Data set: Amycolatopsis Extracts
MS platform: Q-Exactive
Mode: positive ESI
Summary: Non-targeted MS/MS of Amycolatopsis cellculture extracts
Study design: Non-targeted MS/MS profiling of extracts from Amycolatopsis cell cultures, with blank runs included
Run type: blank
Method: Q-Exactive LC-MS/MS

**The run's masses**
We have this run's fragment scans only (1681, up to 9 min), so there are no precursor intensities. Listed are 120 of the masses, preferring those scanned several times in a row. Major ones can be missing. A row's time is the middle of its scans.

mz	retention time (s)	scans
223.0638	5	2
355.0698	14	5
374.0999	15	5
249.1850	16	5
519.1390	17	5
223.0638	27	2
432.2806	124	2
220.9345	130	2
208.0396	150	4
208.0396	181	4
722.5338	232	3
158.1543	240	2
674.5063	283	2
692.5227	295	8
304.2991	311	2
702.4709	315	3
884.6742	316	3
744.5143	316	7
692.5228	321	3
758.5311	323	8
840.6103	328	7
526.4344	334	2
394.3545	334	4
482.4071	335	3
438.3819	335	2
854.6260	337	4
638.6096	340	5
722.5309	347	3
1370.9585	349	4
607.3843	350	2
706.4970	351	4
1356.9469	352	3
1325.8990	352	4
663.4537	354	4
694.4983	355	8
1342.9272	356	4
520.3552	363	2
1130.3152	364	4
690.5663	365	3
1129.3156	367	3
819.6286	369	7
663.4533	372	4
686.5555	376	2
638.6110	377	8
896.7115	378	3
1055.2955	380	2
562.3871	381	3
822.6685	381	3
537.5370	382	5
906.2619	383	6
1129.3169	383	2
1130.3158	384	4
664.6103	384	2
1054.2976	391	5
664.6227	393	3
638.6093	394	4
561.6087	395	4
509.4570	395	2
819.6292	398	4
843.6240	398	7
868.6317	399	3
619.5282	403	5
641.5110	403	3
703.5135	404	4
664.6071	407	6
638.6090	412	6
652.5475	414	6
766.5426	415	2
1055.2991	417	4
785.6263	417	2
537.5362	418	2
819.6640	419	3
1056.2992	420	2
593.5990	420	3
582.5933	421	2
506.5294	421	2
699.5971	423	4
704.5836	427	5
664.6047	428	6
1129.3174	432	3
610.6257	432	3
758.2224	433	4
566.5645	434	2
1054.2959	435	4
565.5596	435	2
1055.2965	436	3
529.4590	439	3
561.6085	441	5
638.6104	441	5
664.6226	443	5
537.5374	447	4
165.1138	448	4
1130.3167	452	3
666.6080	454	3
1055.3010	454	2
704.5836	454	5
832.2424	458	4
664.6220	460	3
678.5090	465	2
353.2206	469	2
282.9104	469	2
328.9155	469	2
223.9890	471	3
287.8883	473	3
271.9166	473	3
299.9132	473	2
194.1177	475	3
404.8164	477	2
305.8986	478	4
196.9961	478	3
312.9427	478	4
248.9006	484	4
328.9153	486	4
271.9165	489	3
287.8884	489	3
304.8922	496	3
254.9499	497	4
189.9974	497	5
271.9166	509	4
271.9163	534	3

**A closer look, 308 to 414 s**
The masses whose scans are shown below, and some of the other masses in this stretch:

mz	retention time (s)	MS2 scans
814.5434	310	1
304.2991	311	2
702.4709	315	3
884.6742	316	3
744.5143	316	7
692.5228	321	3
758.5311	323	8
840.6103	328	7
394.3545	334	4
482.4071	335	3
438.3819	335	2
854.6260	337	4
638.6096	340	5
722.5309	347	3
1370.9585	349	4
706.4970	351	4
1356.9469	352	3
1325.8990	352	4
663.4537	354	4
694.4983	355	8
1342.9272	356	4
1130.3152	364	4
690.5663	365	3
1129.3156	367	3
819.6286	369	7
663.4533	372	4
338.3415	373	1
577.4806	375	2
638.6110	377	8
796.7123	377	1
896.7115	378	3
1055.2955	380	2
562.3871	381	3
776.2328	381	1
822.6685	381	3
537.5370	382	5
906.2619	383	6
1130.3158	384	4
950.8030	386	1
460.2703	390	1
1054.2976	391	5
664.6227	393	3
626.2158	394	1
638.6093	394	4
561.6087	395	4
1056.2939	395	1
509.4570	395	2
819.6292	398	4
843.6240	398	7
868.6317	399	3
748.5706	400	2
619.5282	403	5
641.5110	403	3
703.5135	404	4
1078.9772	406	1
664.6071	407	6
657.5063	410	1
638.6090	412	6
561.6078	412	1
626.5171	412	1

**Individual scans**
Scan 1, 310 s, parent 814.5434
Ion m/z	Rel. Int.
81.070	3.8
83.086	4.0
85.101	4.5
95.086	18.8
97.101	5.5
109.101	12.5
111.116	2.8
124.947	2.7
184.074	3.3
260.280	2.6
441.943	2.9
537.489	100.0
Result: Fragments are those of a phosphatidylinositol. Mass fits PI 31:0, C40H77O13P, as [M+NH4]+.
Annotated peaks:
83.086 C6H11+
85.101 C6H13+
95.086 C7H11+
97.101 C7H13+
109.101 C8H13+
537.489 C34H65O4+

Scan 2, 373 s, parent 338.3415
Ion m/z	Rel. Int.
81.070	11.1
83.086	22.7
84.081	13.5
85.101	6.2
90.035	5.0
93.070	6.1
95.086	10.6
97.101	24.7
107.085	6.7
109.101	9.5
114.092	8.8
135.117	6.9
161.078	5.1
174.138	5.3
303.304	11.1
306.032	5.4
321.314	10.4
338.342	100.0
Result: A weak lead: FA 22:1 amide, C22H43NO, [M+H]+.
Annotated peaks:
81.070 C6H9+
83.086 C6H11+
84.081 C5H10N+
85.101 C6H13+
93.070 C7H9+
95.086 C7H11+
97.101 C7H13+
107.085 C8H11+
109.101 C8H13+
114.092 C6H12NO+
135.117 C10H15+
303.304 C22H39+ (loss of H2O + NH3)
321.314 C22H41O+ (loss of NH3)
338.342 C22H44NO+ precursor

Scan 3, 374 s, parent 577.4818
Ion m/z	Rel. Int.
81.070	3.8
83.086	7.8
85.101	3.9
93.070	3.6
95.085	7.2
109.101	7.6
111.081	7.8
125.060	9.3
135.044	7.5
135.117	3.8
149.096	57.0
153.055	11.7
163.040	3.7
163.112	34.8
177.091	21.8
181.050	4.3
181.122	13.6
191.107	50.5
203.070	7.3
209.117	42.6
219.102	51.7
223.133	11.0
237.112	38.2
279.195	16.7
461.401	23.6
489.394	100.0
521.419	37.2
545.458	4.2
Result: Candidate ion formulas, none certain: C36H65O5+ 0.43. Losses from the precursor: C4H8 to 521.419. Fragments with one fitting formula: 83.086 C6H11+.

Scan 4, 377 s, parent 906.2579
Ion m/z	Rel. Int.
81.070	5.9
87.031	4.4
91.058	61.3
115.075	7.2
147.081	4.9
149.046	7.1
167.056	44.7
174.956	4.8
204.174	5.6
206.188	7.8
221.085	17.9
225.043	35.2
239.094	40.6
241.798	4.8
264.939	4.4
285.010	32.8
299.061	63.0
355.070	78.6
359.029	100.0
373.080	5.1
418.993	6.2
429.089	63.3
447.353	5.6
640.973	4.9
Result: Reads as siloxane background ion.

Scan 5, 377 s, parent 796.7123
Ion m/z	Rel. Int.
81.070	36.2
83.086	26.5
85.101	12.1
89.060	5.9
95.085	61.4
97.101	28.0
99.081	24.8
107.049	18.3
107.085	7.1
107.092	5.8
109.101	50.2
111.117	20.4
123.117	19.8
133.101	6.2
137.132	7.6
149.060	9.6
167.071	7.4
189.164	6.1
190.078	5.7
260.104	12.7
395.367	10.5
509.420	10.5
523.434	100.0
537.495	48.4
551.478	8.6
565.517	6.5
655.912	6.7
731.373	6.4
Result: Fragments with one fitting formula: 133.101 C10H13+, 123.117 C9H15+, 111.117 C8H15+, 107.085 C8H11+, 97.101 C7H13+, 95.085 C7H11+, 89.060 C4H9O2+, 85.101 C6H13+, 83.086 C6H11+, 81.070 C6H9+.

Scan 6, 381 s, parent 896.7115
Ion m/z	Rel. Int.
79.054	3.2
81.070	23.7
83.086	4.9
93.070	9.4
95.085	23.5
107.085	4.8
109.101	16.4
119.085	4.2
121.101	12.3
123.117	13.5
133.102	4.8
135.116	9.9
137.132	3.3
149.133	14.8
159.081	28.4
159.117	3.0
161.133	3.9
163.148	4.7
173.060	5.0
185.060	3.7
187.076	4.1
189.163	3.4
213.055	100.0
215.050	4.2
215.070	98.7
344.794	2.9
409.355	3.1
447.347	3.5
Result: Fragments with one fitting formula: 149.133 C11H17+, 109.101 C8H13+, 95.085 C7H11+, 93.070 C7H9+, 81.070 C6H9+.

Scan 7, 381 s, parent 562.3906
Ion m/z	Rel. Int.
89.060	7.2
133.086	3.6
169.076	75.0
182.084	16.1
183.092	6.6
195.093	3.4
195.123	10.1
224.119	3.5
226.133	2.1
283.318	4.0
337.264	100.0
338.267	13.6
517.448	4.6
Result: Tentatively CCCCCCCCCCCCCNc1ccc2ccccc2c1N=Nc1ccc(N=Nc2ccccc2C)cc1C or a related isomer (C37H47N5, [M+H]+). Class: Naphthalenes.
Annotated peaks:
169.076 C11H9N2+
183.092 C12H11N2+
337.264 C23H33N2+
Structure candidates for C37H47N5 [M+H]+, most likely first:
CCCCCCCCCCCCCNc1ccc2ccccc2c1N=Nc1ccc(N=Nc2ccccc2C)cc1C: 0.35
CCCCCCCCCCCCCNc1ccc2ccccc2c1N=Nc1ccc(N=Nc2cccc(C)c2)c(C)c1: 0.15
other: 0.50

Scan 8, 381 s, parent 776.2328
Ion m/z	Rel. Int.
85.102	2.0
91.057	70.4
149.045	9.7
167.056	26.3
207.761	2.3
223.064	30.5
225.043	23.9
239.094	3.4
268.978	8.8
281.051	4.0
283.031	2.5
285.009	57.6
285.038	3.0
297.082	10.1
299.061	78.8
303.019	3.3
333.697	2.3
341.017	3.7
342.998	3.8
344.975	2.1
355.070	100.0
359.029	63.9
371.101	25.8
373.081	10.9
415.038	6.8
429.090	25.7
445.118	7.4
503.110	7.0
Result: Reads as siloxane background ion.

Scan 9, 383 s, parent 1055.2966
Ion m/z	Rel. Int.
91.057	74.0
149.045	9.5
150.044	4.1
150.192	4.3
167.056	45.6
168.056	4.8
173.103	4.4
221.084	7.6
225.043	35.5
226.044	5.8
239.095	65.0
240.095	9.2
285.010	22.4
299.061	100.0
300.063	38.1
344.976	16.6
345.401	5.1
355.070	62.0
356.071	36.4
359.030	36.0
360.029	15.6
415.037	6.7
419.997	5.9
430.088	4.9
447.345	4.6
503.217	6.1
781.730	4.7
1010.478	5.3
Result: Reads as siloxane background ion.

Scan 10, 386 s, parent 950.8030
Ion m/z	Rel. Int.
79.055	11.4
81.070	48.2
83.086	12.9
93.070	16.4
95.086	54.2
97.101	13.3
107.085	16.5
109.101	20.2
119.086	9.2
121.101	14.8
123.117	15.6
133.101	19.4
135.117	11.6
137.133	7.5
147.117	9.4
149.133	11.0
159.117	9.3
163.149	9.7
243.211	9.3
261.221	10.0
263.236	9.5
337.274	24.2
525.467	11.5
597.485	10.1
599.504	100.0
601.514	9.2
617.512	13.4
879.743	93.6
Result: Best ion formula, uncertain: C57H108NO9+.
Annotated peaks:
79.055 C6H7+
81.070 C6H9+
83.086 C6H11+
93.070 C7H9+
95.086 C7H11+
97.101 C7H13+
107.085 C8H11+
109.101 C8H13+
119.086 C9H11+
121.101 C9H13+
123.117 C9H15+
133.101 C10H13+
135.117 C10H15+
137.133 C10H17+
147.117 C11H15+
149.133 C11H17+
159.117 C12H15+
163.149 C12H19+
243.211 C18H27+
261.221 C18H29O+
263.236 C18H31O+
337.274 C21H37O3+
617.512 C39H69O5+
879.743 C57H99O6+

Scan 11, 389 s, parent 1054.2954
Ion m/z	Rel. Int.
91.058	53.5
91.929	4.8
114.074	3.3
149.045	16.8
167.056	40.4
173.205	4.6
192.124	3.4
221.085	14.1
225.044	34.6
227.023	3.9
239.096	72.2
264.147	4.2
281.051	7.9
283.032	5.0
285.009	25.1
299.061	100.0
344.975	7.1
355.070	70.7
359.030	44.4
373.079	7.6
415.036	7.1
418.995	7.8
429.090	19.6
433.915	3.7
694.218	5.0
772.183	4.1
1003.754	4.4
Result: Reads as siloxane background ion.

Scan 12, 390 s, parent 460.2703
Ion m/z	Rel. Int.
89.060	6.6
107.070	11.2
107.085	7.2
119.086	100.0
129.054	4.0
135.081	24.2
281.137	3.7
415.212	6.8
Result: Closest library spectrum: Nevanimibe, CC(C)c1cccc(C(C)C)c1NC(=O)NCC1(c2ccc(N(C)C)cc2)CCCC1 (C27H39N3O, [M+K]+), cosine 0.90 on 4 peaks; too weak to name it. Candidate ion formulas, none certain: C26H38NO6+ 0.39. Fragments with one fitting formula: 119.086 C9H11+, 107.070 C4H11O3+, 89.060 C4H9O2+.

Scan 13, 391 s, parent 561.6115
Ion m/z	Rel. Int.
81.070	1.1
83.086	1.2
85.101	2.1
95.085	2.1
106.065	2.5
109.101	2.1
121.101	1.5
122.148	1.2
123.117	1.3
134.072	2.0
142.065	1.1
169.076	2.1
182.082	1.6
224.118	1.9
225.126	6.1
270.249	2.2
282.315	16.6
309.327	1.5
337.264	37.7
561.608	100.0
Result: Fragments with one fitting formula: 109.101 C8H13+, 106.065 C7H8N+, 95.085 C7H11+, 85.101 C6H13+.

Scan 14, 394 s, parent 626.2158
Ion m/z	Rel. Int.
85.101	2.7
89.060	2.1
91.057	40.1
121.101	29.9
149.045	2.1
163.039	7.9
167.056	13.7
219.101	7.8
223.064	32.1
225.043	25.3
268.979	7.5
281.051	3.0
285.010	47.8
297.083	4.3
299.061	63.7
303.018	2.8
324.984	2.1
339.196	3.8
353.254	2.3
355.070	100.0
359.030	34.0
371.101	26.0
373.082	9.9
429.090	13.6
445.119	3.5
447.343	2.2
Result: Reads as siloxane background ion.

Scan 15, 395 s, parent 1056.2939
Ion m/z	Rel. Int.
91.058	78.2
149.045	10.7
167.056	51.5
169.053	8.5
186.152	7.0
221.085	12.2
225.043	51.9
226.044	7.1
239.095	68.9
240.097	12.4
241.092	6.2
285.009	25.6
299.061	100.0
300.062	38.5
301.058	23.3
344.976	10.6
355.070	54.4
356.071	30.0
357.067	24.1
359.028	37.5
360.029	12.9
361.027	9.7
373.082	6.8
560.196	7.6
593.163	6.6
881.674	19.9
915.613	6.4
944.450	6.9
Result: Reads as siloxane background ion.

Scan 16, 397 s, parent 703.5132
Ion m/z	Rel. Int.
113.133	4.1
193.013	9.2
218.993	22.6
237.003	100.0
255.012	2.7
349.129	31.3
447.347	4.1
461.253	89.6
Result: Tentatively tetrakis(2-ethylhexyl) benzene-1,2,3,4-tetracarboxylate, CCCCC(CC)COC(=O)c1ccc(C(=O)OCC(CC)CCCC)c(C(=O)OCC(CC)CCCC)c1C(=O)OCC(CC)CCCC or a related isomer (C42H70O8, [M+H]+).
Annotated peaks:
113.133 C8H17+
193.013 C9H5O5+
349.129 C18H21O7+
447.347 C28H47O4+
461.253 C26H37O7+

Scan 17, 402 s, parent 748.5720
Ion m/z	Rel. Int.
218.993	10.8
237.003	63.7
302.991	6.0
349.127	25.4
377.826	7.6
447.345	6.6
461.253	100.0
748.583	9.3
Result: Likely formula C44H74O8 ([M+NH4]+, ion C44H78NO8+). Much of the strong signal is not assigned to this ion.

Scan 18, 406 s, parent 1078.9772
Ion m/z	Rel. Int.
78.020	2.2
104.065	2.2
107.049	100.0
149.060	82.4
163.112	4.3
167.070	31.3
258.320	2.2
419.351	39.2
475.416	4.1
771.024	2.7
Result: [2M+NH4]+ of C35H62O3; probably Irganox 1076, CCCCCCCCCCCCCCCCCCOC(=O)CCc1cc(C(C)(C)C)c(O)c(C(C)(C)C)c1 or a near isomer. This ion alone may not settle the call.
Annotated peaks:
107.049 C7H7O+
149.060 C9H9O2+
163.112 C11H15O+
167.070 C9H11O3+
419.351 C27H47O3+
475.416 C31H55O3+

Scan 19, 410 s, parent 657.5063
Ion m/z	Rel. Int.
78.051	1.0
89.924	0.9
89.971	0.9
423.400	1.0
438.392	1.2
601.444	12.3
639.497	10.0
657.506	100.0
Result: Likely formula C39H70O6 ([M+Na]+, ion C39H70NaO6+). This ion alone may not settle the call.
Annotated peaks:
601.444 C35H62NaO6+ (loss of C4H8)
639.497 C39H68NaO5+ (loss of H2O)
657.506 C39H70NaO6+ precursor

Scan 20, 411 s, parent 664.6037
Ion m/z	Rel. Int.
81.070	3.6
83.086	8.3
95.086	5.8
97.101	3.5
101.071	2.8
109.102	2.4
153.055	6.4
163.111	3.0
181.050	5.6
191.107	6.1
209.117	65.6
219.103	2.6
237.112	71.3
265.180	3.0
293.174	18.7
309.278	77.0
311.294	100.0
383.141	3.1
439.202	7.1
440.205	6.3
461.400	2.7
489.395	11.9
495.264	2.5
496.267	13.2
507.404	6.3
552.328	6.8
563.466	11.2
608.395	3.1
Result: Fragments with one fitting formula: 95.086 C7H11+, 83.086 C6H11+.

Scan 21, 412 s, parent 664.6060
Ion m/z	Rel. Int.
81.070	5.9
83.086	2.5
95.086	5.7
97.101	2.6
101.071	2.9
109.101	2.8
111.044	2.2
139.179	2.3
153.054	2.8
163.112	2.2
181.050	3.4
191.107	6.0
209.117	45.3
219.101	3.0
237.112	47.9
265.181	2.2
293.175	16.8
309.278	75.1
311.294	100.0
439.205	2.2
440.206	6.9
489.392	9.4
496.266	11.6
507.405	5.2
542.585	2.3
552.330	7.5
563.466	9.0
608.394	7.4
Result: Fragments with one fitting formula: 95.086 C7H11+, 81.070 C6H9+.

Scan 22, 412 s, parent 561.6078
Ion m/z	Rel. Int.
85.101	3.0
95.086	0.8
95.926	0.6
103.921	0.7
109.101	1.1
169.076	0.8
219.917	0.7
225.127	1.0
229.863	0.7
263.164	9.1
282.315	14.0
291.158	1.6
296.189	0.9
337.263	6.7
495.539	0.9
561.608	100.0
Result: Fragments with one fitting formula: 95.086 C7H11+, 85.101 C6H13+.

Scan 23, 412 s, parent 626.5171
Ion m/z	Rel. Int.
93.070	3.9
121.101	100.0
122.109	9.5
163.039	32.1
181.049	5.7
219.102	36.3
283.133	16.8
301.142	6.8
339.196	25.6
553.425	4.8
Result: Best ion formula, uncertain: C40H68NO4+.
Annotated peaks:
121.101 C9H13+
163.039 C9H7O3+
181.049 C9H9O4+
219.102 C13H15O3+
283.133 C18H19O3+
301.142 C18H21O4+
339.196 C22H27O3+
553.425 C36H57O4+ (loss of C4H11N)

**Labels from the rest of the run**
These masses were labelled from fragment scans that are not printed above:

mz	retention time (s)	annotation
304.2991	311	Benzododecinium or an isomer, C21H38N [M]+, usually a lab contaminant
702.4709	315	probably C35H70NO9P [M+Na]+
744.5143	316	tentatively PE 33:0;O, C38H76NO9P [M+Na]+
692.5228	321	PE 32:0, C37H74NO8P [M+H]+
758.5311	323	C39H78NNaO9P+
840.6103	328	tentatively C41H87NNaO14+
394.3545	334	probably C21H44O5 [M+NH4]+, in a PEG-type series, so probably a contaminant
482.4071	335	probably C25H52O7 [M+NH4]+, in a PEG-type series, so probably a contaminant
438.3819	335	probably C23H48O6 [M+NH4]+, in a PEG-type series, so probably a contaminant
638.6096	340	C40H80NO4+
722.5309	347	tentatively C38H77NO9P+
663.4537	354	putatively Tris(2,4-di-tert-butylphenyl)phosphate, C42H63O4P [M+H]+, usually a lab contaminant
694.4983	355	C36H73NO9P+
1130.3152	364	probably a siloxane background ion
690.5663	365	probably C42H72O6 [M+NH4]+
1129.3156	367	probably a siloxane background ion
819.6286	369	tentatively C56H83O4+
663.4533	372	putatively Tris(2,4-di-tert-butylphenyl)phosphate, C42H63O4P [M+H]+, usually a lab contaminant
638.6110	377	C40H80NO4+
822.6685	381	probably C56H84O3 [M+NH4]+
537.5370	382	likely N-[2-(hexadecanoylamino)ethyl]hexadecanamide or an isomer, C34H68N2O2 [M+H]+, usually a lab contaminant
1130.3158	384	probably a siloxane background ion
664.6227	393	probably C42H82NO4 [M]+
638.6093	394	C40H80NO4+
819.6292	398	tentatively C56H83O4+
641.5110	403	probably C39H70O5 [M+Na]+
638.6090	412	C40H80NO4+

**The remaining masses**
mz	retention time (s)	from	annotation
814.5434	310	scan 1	PI 31:0, C40H77O13P [M+NH4]+
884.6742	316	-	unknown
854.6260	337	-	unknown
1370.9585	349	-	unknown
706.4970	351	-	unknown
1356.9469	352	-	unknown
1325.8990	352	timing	probably [2M+H]+ of the molecule that gives 663.4537 (putatively Tris(2,4-di-tert-butylphenyl)phosphate), usually a lab contaminant
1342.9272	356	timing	probably [2M+NH4]+ of the molecule that gives 663.4537 (putatively Tris(2,4-di-tert-butylphenyl)phosphate), usually a lab contaminant
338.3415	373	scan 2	tentatively FA 22:1 amide, C22H43NO [M+H]+, usually a lab contaminant
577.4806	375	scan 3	unknown
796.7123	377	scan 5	unknown
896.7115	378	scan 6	unknown
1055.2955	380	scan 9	probably a siloxane background ion
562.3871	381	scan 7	tentatively CCCCCCCCCCCCCNc1ccc2ccccc2c1N=Nc1ccc(N=Nc2ccccc2C)cc1C or an isomer, C37H47N5 [M+H]+
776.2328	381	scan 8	probably a siloxane background ion
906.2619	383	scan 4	probably a siloxane background ion
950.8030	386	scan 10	tentatively C57H108NO9+
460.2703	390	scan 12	unknown
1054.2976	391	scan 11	probably a siloxane background ion
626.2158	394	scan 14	probably a siloxane background ion
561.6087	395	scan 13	unknown
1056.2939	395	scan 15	probably a siloxane background ion
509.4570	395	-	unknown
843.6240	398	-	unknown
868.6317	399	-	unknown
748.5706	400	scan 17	probably C44H74O8 [M+NH4]+ (the spectrum may be mixed)
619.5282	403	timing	probably [M+H]+ of the molecule that gives 641.5110 (C39H70O5)
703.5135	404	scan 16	tentatively tetrakis(2-ethylhexyl) benzene-1,2,3,4-tetracarboxylate or an isomer, C42H70O8 [M+H]+
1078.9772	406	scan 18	likely Irganox 1076 or an isomer, C35H62O3 [2M+NH4]+, usually a lab contaminant
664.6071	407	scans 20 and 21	unknown
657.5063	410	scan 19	probably C39H70O6 [M+Na]+
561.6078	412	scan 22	unknown
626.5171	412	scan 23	tentatively C40H68NO4+

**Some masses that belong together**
- At 354 s, 3 masses probably come from one molecule, putatively Tris(2,4-di-tert-butylphenyl)phosphate (C42H63O4P), usually a lab contaminant: 663.4537 [M+H]+, 1325.8990 [2M+H]+ and 1342.9272 [2M+NH4]+.
- At 403 s, 2 masses probably come from one molecule, C39H70O5: 641.5110 [M+Na]+ and 619.5282 [M+H]+.